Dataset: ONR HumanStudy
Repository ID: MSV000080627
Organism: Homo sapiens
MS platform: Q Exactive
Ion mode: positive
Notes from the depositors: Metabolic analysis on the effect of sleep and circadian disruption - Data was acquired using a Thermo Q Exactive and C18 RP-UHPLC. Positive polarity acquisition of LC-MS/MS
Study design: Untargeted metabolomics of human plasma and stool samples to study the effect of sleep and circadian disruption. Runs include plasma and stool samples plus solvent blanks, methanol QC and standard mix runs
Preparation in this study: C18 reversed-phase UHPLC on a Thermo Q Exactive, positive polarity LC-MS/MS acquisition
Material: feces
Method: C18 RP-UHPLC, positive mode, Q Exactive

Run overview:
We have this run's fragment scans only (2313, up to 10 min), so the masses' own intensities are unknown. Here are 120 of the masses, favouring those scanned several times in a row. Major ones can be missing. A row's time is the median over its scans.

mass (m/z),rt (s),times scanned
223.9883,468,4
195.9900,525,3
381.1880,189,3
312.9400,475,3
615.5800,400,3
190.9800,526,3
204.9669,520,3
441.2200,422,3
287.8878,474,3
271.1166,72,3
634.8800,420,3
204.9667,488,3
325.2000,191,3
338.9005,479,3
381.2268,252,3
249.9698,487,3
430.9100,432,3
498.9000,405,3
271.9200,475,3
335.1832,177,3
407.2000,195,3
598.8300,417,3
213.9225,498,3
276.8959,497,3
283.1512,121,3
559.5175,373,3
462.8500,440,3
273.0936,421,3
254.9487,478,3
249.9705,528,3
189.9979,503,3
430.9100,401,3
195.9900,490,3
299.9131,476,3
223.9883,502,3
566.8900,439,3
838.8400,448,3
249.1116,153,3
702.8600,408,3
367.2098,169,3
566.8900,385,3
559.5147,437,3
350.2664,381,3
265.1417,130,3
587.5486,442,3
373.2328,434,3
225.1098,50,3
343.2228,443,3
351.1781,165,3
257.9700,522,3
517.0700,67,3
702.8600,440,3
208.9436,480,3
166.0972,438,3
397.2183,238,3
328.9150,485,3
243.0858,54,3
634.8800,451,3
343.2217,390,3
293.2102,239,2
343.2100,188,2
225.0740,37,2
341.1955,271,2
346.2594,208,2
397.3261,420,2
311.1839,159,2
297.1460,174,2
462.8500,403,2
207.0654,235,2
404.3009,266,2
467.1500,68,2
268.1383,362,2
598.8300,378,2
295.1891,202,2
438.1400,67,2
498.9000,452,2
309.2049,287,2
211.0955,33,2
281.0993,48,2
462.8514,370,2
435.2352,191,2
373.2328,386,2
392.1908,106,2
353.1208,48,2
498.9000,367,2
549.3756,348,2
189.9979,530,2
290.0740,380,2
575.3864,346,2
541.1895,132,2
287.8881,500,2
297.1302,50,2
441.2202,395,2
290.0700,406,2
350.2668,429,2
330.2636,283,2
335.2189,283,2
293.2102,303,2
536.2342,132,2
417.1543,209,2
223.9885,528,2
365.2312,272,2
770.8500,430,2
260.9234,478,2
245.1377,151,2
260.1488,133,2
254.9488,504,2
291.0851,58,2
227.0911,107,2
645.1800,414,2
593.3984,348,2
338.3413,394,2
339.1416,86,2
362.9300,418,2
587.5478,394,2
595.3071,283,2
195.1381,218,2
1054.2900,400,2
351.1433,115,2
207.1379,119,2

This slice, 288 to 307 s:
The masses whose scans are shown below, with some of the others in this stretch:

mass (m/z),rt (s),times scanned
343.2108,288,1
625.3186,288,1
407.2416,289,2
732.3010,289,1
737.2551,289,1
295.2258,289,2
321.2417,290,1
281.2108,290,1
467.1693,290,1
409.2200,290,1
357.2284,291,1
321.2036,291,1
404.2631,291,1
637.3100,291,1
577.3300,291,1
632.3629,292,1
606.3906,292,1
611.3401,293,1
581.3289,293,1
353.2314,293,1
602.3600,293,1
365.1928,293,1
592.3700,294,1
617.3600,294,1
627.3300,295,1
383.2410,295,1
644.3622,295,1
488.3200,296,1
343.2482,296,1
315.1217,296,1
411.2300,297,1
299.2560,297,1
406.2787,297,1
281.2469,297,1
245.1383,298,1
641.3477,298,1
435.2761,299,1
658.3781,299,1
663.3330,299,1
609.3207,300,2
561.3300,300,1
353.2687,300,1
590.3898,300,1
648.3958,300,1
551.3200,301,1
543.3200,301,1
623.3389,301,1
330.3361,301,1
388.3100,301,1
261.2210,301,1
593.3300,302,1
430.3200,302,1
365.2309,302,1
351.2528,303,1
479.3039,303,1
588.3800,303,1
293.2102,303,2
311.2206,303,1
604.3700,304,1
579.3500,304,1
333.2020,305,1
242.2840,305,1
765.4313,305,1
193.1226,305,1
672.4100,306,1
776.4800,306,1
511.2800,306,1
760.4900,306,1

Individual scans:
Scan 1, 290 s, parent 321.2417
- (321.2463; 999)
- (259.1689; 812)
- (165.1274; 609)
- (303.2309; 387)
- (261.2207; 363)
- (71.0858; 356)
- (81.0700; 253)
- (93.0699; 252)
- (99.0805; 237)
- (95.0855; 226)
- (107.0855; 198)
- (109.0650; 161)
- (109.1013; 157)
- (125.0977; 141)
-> Ion formula C20H33O3+; adduct and structure open. (p = 1.00).
Peak assignments: m/z 71.0858 C5H11+ | m/z 81.0700 C6H9+ | m/z 93.0699 C7H9+ | m/z 95.0855 C7H11+ | m/z 99.0805 C6H11O+ | m/z 107.0855 C8H11+ | m/z 109.0650 C7H9O+ | m/z 109.1013 C8H13+ | m/z 165.1274 C11H17O+ (loss of C9H16O2) | m/z 259.1689 C17H23O2+ | m/z 261.2207 C18H29O+ (loss of C2H4O2) | m/z 303.2309 C20H31O2+ (loss of H2O)

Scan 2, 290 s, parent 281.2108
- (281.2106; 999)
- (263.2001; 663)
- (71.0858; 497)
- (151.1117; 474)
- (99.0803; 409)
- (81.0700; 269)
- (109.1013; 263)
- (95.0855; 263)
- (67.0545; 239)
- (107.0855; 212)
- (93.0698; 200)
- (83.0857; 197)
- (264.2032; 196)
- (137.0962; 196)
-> Level 3: related to FA 18:3;O, with -CH2 (-14.0157 Da). 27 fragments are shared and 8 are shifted. Formula C17H28O3, [M+H]+. Likely change: one CH2 fewer (demethylated form or lower homolog). The formula is firmer than the structure.
Peak assignments: m/z 67.0545 C5H7+ | m/z 71.0858 C5H11+ | m/z 81.0700 C6H9+ | m/z 83.0857 C6H11+ (loss of C11H18O3) | m/z 93.0698 C7H9+ (loss of C10H20O3) | m/z 95.0855 C7H11+ (loss of C10H18O3) | m/z 99.0803 C6H11O+ (loss of C11H18O2) | m/z 107.0855 C8H11+ (loss of C9H18O3) | m/z 109.1013 C8H13+ (loss of C9H16O3) | m/z 137.0962 C9H13O+ (loss of C8H16O2) | m/z 151.1117 C10H15O+ (loss of C7H14O2) | m/z 263.2001 C17H27O2+ (loss of H2O) | m/z 281.2106 C17H29O3+ (precursor)

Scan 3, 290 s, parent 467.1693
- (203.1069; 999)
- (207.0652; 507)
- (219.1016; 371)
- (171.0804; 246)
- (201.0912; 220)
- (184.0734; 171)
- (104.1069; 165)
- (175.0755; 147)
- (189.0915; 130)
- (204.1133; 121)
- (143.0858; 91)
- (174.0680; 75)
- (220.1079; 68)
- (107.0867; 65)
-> Low-mass fragments fit 143.0858 C11H11+, 107.0867 C8H11+, 104.1069 C5H14NO+. Often a marker: 104.1069 (choline); isomers are possible.

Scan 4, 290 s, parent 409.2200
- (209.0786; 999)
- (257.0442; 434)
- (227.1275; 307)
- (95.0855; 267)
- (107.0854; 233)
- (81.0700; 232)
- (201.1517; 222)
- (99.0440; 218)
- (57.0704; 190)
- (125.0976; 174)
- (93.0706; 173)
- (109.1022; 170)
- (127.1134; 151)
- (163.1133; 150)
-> Low-mass fragments fit 109.1022 C8H13+, 107.0854 C8H11+, 95.0855 C7H11+, 93.0706 C7H9+, 81.0700 C6H9+, 57.0704 C4H9+.

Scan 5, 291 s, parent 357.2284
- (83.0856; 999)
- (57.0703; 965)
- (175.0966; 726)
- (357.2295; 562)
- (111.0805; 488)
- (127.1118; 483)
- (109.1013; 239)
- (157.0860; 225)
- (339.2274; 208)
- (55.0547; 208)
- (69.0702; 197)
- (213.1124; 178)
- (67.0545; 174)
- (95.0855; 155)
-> Best ion formula, uncertain: C19H33O6+. (p = 0.69).
Peak assignments: m/z 55.0547 C4H7+ | m/z 57.0703 C4H9+ | m/z 67.0545 C5H7+ | m/z 69.0702 C5H9+ | m/z 83.0856 C6H11+ | m/z 95.0855 C7H11+ | m/z 109.1013 C8H13+ | m/z 111.0805 C7H11O+ | m/z 127.1118 C8H15O+ | m/z 157.0860 C8H13O3+ | m/z 175.0966 C8H15O4+ (loss of C11H18O2) | m/z 213.1124 C11H17O4+ (loss of C8H16O2) | m/z 357.2295 C19H33O6+ (precursor)

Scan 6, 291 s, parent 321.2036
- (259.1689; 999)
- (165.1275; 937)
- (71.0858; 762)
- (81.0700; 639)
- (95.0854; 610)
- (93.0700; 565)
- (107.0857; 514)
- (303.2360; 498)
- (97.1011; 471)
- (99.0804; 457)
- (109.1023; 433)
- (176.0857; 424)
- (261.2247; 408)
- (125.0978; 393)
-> Candidate ion formulas, none certain: C19H29O4+ 0.10. Low-mass fragments fit 109.1023 C8H13+, 107.0857 C8H11+, 97.1011 C7H13+, 95.0854 C7H11+, 93.0700 C7H9+, 81.0700 C6H9+, 71.0858 C5H11+.

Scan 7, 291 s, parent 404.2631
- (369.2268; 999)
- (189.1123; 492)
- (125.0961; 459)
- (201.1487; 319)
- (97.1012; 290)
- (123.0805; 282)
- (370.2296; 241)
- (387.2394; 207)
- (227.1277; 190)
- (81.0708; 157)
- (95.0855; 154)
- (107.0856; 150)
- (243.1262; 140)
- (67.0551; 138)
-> Ion C20H38NO7+, likely [M+NH4]+ of C20H34O7; structure open. (p = 0.95).
Peak assignments: m/z 67.0551 C5H7+ | m/z 81.0708 C6H9+ | m/z 95.0855 C7H11+ | m/z 97.1012 C7H13+ | m/z 107.0856 C8H11+ | m/z 189.1123 C9H17O4+ | m/z 201.1487 C11H21O3+ | m/z 227.1277 C12H19O4+ (loss of C8H19NO3) | m/z 369.2268 C20H33O6+ (loss of H2O + NH3) | m/z 387.2394 C20H35O7+ (loss of NH3)

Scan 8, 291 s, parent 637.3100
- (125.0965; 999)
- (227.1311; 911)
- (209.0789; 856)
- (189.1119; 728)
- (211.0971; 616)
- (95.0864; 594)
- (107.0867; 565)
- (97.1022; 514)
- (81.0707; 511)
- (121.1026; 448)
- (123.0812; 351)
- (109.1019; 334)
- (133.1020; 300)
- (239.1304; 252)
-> Low-mass fragments fit 133.1020 C10H13+, 109.1019 C8H13+, 107.0867 C8H11+, 97.1022 C7H13+, 95.0864 C7H11+, 81.0707 C6H9+.

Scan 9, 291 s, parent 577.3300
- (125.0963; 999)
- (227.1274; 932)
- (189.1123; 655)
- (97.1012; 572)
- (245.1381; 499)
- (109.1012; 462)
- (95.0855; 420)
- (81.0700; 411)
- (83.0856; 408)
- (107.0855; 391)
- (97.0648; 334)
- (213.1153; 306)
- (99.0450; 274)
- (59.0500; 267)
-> Low-mass fragments fit 109.1012 C8H13+, 107.0855 C8H11+, 99.0450 C5H7O2+, 97.1012 C7H13+, 95.0855 C7H11+, 83.0856 C6H11+, 81.0700 C6H9+, 59.0500 C3H7O+.

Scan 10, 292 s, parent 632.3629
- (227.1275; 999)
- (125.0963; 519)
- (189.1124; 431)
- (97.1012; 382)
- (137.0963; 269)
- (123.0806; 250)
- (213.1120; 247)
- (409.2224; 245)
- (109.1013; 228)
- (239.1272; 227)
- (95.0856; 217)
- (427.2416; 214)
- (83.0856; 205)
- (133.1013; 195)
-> Best ion formula, uncertain: C31H54NO12+. (p = 0.56).
Peak assignments: m/z 83.0856 C6H11+ | m/z 95.0856 C7H11+ | m/z 97.1012 C7H13+ | m/z 109.1013 C8H13+ | m/z 133.1013 C10H13+ | m/z 137.0963 C9H13O+ | m/z 189.1124 C9H17O4+ | m/z 213.1120 C11H17O4+ | m/z 227.1275 C12H19O4+ | m/z 239.1272 C13H19O4+ | m/z 409.2224 C22H33O7+

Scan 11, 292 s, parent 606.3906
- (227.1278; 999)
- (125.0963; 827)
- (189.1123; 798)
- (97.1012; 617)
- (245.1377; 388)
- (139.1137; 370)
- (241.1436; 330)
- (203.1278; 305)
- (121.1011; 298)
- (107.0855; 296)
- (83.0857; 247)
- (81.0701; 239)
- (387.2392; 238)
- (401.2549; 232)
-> Best ion formula, uncertain: C30H56NO11+.
Peak assignments: m/z 81.0701 C6H9+ | m/z 83.0857 C6H11+ | m/z 97.1012 C7H13+ | m/z 107.0855 C8H11+ | m/z 121.1011 C9H13+ | m/z 189.1123 C9H17O4+ | m/z 203.1278 C10H19O4+ | m/z 227.1278 C12H19O4+ | m/z 241.1436 C13H21O4+ | m/z 245.1377 C12H21O5+ | m/z 387.2392 C20H35O7+ | m/z 401.2549 C21H37O7+

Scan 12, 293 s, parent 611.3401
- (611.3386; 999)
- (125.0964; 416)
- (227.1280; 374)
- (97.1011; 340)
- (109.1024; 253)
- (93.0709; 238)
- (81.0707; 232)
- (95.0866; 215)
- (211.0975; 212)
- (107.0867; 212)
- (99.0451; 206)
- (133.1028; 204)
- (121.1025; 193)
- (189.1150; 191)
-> Best ion formula, uncertain: C30H52NaO11+.
Peak assignments: m/z 81.0707 C6H9+ | m/z 93.0709 C7H9+ | m/z 95.0866 C7H11+ | m/z 97.1011 C7H13+ | m/z 99.0451 C5H7O2+ | m/z 107.0867 C8H11+ | m/z 109.1024 C8H13+ | m/z 121.1025 C9H13+ | m/z 211.0975 C11H15O4+ | m/z 227.1280 C12H19O4+ | m/z 611.3386 C30H52NaO11+ (precursor)

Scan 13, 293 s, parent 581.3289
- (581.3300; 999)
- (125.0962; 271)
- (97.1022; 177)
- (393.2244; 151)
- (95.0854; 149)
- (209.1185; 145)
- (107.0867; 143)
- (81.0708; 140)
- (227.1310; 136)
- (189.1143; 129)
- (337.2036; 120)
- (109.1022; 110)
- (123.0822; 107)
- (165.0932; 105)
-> Low-mass fragments fit 109.1022 C8H13+, 107.0867 C8H11+, 97.1022 C7H13+, 95.0854 C7H11+, 81.0708 C6H9+.

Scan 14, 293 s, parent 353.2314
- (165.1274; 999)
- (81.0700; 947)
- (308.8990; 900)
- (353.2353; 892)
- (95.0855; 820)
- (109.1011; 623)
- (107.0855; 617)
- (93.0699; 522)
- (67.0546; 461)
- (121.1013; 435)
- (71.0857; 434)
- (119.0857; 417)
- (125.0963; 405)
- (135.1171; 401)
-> Best ion formula, uncertain: C20H33O5+. (p = 0.74).
Peak assignments: m/z 67.0546 C5H7+ | m/z 71.0857 C5H11+ | m/z 81.0700 C6H9+ | m/z 93.0699 C7H9+ | m/z 95.0855 C7H11+ | m/z 107.0855 C8H11+ | m/z 109.1011 C8H13+ | m/z 119.0857 C9H11+ | m/z 121.1013 C9H13+ | m/z 135.1171 C10H15+ | m/z 165.1274 C11H17O+ (loss of C9H16O4) | m/z 353.2353 C20H33O5+ (precursor)

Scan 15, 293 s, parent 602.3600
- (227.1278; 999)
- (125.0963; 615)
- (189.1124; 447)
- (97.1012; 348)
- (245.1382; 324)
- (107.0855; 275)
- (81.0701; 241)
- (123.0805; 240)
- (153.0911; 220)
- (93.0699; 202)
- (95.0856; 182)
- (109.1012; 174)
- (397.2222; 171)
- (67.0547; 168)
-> Low-mass fragments fit 109.1012 C8H13+, 107.0855 C8H11+, 97.1012 C7H13+, 95.0856 C7H11+, 93.0699 C7H9+, 81.0701 C6H9+, 67.0547 C5H7+.

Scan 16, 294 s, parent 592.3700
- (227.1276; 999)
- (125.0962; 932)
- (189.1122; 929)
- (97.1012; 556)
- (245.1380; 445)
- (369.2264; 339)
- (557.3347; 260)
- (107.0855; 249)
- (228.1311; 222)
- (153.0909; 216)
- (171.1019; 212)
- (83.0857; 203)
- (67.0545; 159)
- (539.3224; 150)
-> Ion C29H54NO11+, likely [M+NH4]+ of C29H50O11; structure open. (p = 0.97).
Peak assignments: m/z 67.0545 C5H7+ | m/z 83.0857 C6H11+ | m/z 97.1012 C7H13+ | m/z 107.0855 C8H11+ | m/z 153.0909 C9H13O2+ | m/z 171.1019 C9H15O3+ | m/z 189.1122 C9H17O4+ | m/z 227.1276 C12H19O4+ | m/z 245.1380 C12H21O5+ | m/z 369.2264 C20H33O6+ | m/z 539.3224 C29H47O9+ (loss of 2 H2O + NH3) | m/z 557.3347 C29H49O10+ (loss of H2O + NH3)

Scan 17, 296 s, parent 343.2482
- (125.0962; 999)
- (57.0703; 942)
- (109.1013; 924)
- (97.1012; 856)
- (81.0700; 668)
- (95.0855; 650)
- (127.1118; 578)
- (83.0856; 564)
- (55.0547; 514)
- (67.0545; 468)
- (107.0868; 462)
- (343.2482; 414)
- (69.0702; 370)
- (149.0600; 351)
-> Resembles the [M+H]+ spectrum of FA 18:2;O (m/z 297.2424); the precursor differs by +CH2O2. (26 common, 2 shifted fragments) So [M+H]+ of C19H34O5. The scaffold is a hypothesis.
Peak assignments: m/z 55.0547 C4H7+ | m/z 57.0703 C4H9+ | m/z 67.0545 C5H7+ | m/z 69.0702 C5H9+ | m/z 81.0700 C6H9+ | m/z 83.0856 C6H11+ | m/z 95.0855 C7H11+ | m/z 97.1012 C7H13+ | m/z 107.0868 C8H11+ | m/z 109.1013 C8H13+ | m/z 343.2482 C19H35O5+ (precursor)

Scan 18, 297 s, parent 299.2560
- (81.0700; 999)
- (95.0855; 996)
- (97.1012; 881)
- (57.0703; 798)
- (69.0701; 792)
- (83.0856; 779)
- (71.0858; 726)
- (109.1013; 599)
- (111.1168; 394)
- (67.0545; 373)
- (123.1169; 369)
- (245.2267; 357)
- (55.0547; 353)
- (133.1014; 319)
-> Ion formula C18H35O3+; adduct and structure open. (p = 1.00).
Peak assignments: m/z 55.0547 C4H7+ | m/z 57.0703 C4H9+ | m/z 67.0545 C5H7+ | m/z 69.0701 C5H9+ | m/z 71.0858 C5H11+ | m/z 81.0700 C6H9+ | m/z 83.0856 C6H11+ | m/z 95.0855 C7H11+ | m/z 97.1012 C7H13+ | m/z 109.1013 C8H13+ (loss of C10H22O3) | m/z 111.1168 C8H15+ (loss of C10H20O3) | m/z 123.1169 C9H15+ (loss of C9H20O3) | m/z 133.1014 C10H13+ | m/z 245.2267 C18H29+ (loss of 3 H2O)

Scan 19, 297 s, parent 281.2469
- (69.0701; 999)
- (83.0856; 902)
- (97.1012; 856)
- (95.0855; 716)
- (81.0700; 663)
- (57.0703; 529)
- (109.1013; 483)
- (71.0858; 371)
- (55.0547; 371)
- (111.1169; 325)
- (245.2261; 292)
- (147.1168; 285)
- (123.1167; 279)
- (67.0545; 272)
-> Ion formula C18H33O2+; adduct and structure open. (p = 1.00). Likely class: Fatty Acyls.
Peak assignments: m/z 55.0547 C4H7+ | m/z 57.0703 C4H9+ | m/z 67.0545 C5H7+ | m/z 69.0701 C5H9+ | m/z 71.0858 C5H11+ | m/z 81.0700 C6H9+ | m/z 83.0856 C6H11+ (loss of C12H22O2) | m/z 95.0855 C7H11+ (loss of C11H22O2) | m/z 97.1012 C7H13+ (loss of C11H20O2) | m/z 109.1013 C8H13+ (loss of C10H20O2) | m/z 111.1169 C8H15+ (loss of C10H18O2) | m/z 123.1167 C9H15+ (loss of C9H18O2) | m/z 147.1168 C11H15+ | m/z 245.2261 C18H29+ (loss of 2 H2O)

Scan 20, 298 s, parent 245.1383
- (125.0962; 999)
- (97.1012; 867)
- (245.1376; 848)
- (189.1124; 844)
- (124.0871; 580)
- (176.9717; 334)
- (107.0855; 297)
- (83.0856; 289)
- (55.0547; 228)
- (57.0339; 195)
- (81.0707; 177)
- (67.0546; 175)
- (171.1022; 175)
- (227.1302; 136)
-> Ion formula C12H21O5+; adduct and structure open. (p = 0.99).
Peak assignments: m/z 55.0547 C4H7+ (loss of C8H14O5) | m/z 57.0339 C3H5O+ (loss of C9H16O4) | m/z 67.0546 C5H7+ (loss of C7H14O5) | m/z 81.0707 C6H9+ (loss of C6H12O5) | m/z 83.0856 C6H11+ (loss of C6H10O5) | m/z 97.1012 C7H13+ (loss of C5H8O5) | m/z 107.0855 C8H11+ (loss of C4H10O5) | m/z 171.1022 C9H15O3+ (loss of C3H6O2) | m/z 189.1124 C9H17O4+ (loss of C3H4O) | m/z 245.1376 C12H21O5+ (precursor)

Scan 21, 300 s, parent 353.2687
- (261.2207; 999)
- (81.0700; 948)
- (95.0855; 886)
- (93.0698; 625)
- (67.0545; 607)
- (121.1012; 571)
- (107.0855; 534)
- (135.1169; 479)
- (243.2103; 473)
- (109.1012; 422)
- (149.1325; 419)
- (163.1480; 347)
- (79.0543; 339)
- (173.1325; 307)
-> Ion formula C21H37O4+; adduct and structure open. (p = 1.00). Likely class: Fatty Acyls.
Peak assignments: m/z 67.0545 C5H7+ | m/z 79.0543 C6H7+ | m/z 81.0700 C6H9+ | m/z 93.0698 C7H9+ | m/z 95.0855 C7H11+ | m/z 107.0855 C8H11+ | m/z 109.1012 C8H13+ | m/z 121.1012 C9H13+ | m/z 135.1169 C10H15+ | m/z 149.1325 C11H17+ | m/z 163.1480 C12H19+ (loss of C9H18O4) | m/z 173.1325 C13H17+ | m/z 243.2103 C18H27+ | m/z 261.2207 C18H29O+ (loss of C3H8O3)

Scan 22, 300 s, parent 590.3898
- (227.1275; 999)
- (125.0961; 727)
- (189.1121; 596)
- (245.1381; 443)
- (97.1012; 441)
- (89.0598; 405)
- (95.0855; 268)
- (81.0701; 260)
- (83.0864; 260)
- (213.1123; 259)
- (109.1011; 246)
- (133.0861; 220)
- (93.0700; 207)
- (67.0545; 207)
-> Candidate ion formulas, none certain: C30H56NO10+ 0.26. Low-mass fragments fit 109.1011 C8H13+, 97.1012 C7H13+, 95.0855 C7H11+, 93.0700 C7H9+, 89.0598 C4H9O2+, 83.0864 C6H11+, 81.0701 C6H9+, 67.0545 C5H7+. Often a marker: 89.0598 (polyethylene glycol unit); isomers are possible.

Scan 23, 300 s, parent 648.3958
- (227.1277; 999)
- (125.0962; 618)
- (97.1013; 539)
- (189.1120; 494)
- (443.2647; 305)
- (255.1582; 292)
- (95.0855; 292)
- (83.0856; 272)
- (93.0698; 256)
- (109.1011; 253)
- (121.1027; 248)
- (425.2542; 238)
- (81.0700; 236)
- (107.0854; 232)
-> Candidate ion formulas, none certain: C32H58NO12+ 0.25. Low-mass fragments fit 109.1011 C8H13+, 107.0854 C8H11+, 97.1013 C7H13+, 95.0855 C7H11+, 93.0698 C7H9+, 83.0856 C6H11+, 81.0700 C6H9+.

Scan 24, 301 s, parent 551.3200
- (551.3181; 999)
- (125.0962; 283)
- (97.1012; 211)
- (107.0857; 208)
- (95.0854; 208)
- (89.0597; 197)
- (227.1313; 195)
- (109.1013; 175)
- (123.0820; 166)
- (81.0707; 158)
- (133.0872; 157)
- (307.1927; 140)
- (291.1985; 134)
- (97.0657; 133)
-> Low-mass fragments fit 109.1013 C8H13+, 107.0857 C8H11+, 97.1012 C7H13+, 97.0657 C6H9O+, 95.0854 C7H11+, 89.0597 C4H9O2+, 81.0707 C6H9+. Often a marker: 89.0597 (polyethylene glycol unit); isomers are possible.

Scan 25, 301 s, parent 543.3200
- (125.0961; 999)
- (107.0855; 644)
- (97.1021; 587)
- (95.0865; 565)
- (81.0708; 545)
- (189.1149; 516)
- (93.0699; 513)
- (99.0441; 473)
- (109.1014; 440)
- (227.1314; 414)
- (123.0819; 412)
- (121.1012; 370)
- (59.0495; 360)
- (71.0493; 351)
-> Best ion formula, uncertain: C27H48N2O7P+. Another ion of the same compound would help confirm this. (p = 0.64).
Peak assignments: m/z 59.0495 C3H7O+ | m/z 71.0493 C4H7O+ | m/z 81.0708 C6H9+ | m/z 93.0699 C7H9+ | m/z 95.0865 C7H11+ | m/z 97.1021 C7H13+ | m/z 99.0441 C5H7O2+ | m/z 107.0855 C8H11+ | m/z 109.1014 C8H13+ | m/z 121.1012 C9H13+

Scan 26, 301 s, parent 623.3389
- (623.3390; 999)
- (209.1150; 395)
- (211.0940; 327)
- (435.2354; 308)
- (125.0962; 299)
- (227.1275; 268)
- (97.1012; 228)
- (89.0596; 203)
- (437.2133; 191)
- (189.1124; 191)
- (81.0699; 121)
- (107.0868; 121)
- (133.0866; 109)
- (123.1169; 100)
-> Ion C31H52NaO11+, likely [M+Na]+ of C31H52O11; structure open. A better scan would help confirm this. (p = 0.76).
Peak assignments: m/z 81.0699 C6H9+ | m/z 89.0596 C4H9O2+ | m/z 97.1012 C7H13+ | m/z 107.0868 C8H11+ | m/z 123.1169 C9H15+ | m/z 133.0866 C6H13O3+ | m/z 189.1124 C9H17O4+ | m/z 209.1150 C10H18NaO3+ | m/z 211.0940 C9H16NaO4+ | m/z 227.1275 C12H19O4+ | m/z 437.2133 C21H34NaO8+ (loss of C10H18O3) | m/z 623.3390 C31H52NaO11+ (precursor)

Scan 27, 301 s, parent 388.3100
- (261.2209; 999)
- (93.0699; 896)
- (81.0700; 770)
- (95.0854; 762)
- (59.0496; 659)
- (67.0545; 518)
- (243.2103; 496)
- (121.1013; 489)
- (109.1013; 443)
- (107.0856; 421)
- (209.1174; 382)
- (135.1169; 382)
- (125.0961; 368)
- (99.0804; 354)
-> Low-mass fragments fit 135.1169 C10H15+, 121.1013 C9H13+, 109.1013 C8H13+, 107.0856 C8H11+, 95.0854 C7H11+, 93.0699 C7H9+, 81.0700 C6H9+, 67.0545 C5H7+, 59.0496 C3H7O+.

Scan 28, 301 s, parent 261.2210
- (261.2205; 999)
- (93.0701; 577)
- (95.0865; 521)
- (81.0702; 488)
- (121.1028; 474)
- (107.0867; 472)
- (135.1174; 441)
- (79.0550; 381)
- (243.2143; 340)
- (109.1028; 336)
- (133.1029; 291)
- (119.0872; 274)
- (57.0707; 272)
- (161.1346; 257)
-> Ion formula C18H29O+; adduct and structure open. (p = 1.00).
Peak assignments: m/z 57.0707 C4H9+ | m/z 79.0550 C6H7+ (loss of C12H22O) | m/z 81.0702 C6H9+ (loss of C12H20O) | m/z 93.0701 C7H9+ (loss of C11H20O) | m/z 95.0865 C7H11+ (loss of C11H18O) | m/z 107.0867 C8H11+ (loss of C10H18O) | m/z 135.1174 C10H15+ (loss of C8H14O) | m/z 261.2205 C18H29O+ (precursor)

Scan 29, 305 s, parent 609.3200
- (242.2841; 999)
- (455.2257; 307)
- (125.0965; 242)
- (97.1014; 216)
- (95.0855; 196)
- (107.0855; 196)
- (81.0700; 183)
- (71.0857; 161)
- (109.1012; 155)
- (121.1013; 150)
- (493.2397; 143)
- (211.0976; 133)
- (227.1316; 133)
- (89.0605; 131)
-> Best ion formula, uncertain: C30H50NaO11+. Another ion of the same compound would help confirm this. (p = 0.66).
Peak assignments: m/z 71.0857 C5H11+ | m/z 81.0700 C6H9+ | m/z 89.0605 C4H9O2+ | m/z 95.0855 C7H11+ | m/z 97.1014 C7H13+ | m/z 107.0855 C8H11+ | m/z 109.1012 C8H13+ | m/z 121.1013 C9H13+ | m/z 211.0976 C11H15O4+ | m/z 493.2397 C24H38NaO9+ (loss of C6H12O2)

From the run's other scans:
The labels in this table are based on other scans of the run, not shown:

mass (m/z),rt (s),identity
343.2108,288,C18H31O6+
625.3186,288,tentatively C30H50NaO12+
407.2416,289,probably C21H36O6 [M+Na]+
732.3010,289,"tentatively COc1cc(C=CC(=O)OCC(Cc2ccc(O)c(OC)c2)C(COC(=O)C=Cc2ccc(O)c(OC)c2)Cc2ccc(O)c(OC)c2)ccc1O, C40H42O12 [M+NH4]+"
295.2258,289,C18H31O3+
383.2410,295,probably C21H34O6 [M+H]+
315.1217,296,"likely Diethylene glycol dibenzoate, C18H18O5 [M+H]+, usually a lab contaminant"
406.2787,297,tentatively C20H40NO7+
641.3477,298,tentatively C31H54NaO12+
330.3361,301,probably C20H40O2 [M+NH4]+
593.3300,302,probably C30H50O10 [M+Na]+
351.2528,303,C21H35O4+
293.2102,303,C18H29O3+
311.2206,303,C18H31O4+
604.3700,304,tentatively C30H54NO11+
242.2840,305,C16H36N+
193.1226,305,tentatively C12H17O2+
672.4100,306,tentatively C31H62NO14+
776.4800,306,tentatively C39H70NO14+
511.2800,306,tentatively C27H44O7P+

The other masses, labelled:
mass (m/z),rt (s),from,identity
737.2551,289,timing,probably [M+Na]+ of the molecule that gives 732.3010 (C40H42O12)
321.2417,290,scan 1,C20H33O3+
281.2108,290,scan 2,probably C17H28O3 [M+H]+
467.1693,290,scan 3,unknown
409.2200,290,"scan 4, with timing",probably [M+Na]+ of the molecule that gives 404.2631 (C20H34O7)
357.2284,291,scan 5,tentatively C19H33O6+
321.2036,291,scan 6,unknown
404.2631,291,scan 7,probably C20H34O7 [M+NH4]+
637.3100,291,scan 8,unknown
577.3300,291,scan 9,unknown
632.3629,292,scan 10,tentatively C31H54NO12+
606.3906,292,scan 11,tentatively C30H56NO11+
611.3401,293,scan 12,tentatively C30H52NaO11+
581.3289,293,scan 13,unknown
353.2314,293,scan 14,tentatively C20H33O5+
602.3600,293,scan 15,unknown
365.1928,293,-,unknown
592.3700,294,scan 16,probably C29H50O11 [M+NH4]+
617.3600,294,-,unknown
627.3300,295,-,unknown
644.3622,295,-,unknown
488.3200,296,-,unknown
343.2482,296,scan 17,probably C19H34O5 [M+H]+
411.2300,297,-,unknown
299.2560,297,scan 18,C18H35O3+
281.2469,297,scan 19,C18H33O2+
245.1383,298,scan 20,C12H21O5+
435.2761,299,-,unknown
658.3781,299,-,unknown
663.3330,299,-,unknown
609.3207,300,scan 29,tentatively C30H50NaO11+
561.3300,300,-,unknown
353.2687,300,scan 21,C21H37O4+
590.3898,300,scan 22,unknown
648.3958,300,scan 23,unknown
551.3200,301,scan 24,unknown
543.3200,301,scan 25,tentatively C27H48N2O7P+
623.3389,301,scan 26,probably C31H52O11 [M+Na]+
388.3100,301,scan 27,unknown
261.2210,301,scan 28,C18H29O+
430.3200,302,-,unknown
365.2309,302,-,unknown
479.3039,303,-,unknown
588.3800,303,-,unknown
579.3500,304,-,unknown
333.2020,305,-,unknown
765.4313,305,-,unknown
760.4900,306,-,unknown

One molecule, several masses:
- At 289 s, 2 masses probably come from one molecule, tentatively COc1cc(C=CC(=O)OCC(Cc2ccc(O)c(OC)c2)C(COC(=O)C=Cc2ccc(O)c(OC)c2)Cc2ccc(O)c(OC)c2)ccc1O (C40H42O12): 732.3010 [M+NH4]+ and 737.2551 [M+Na]+.
- At 291 s, 2 masses probably come from one molecule, C20H34O7: 404.2631 [M+NH4]+ and 409.2200 [M+Na]+.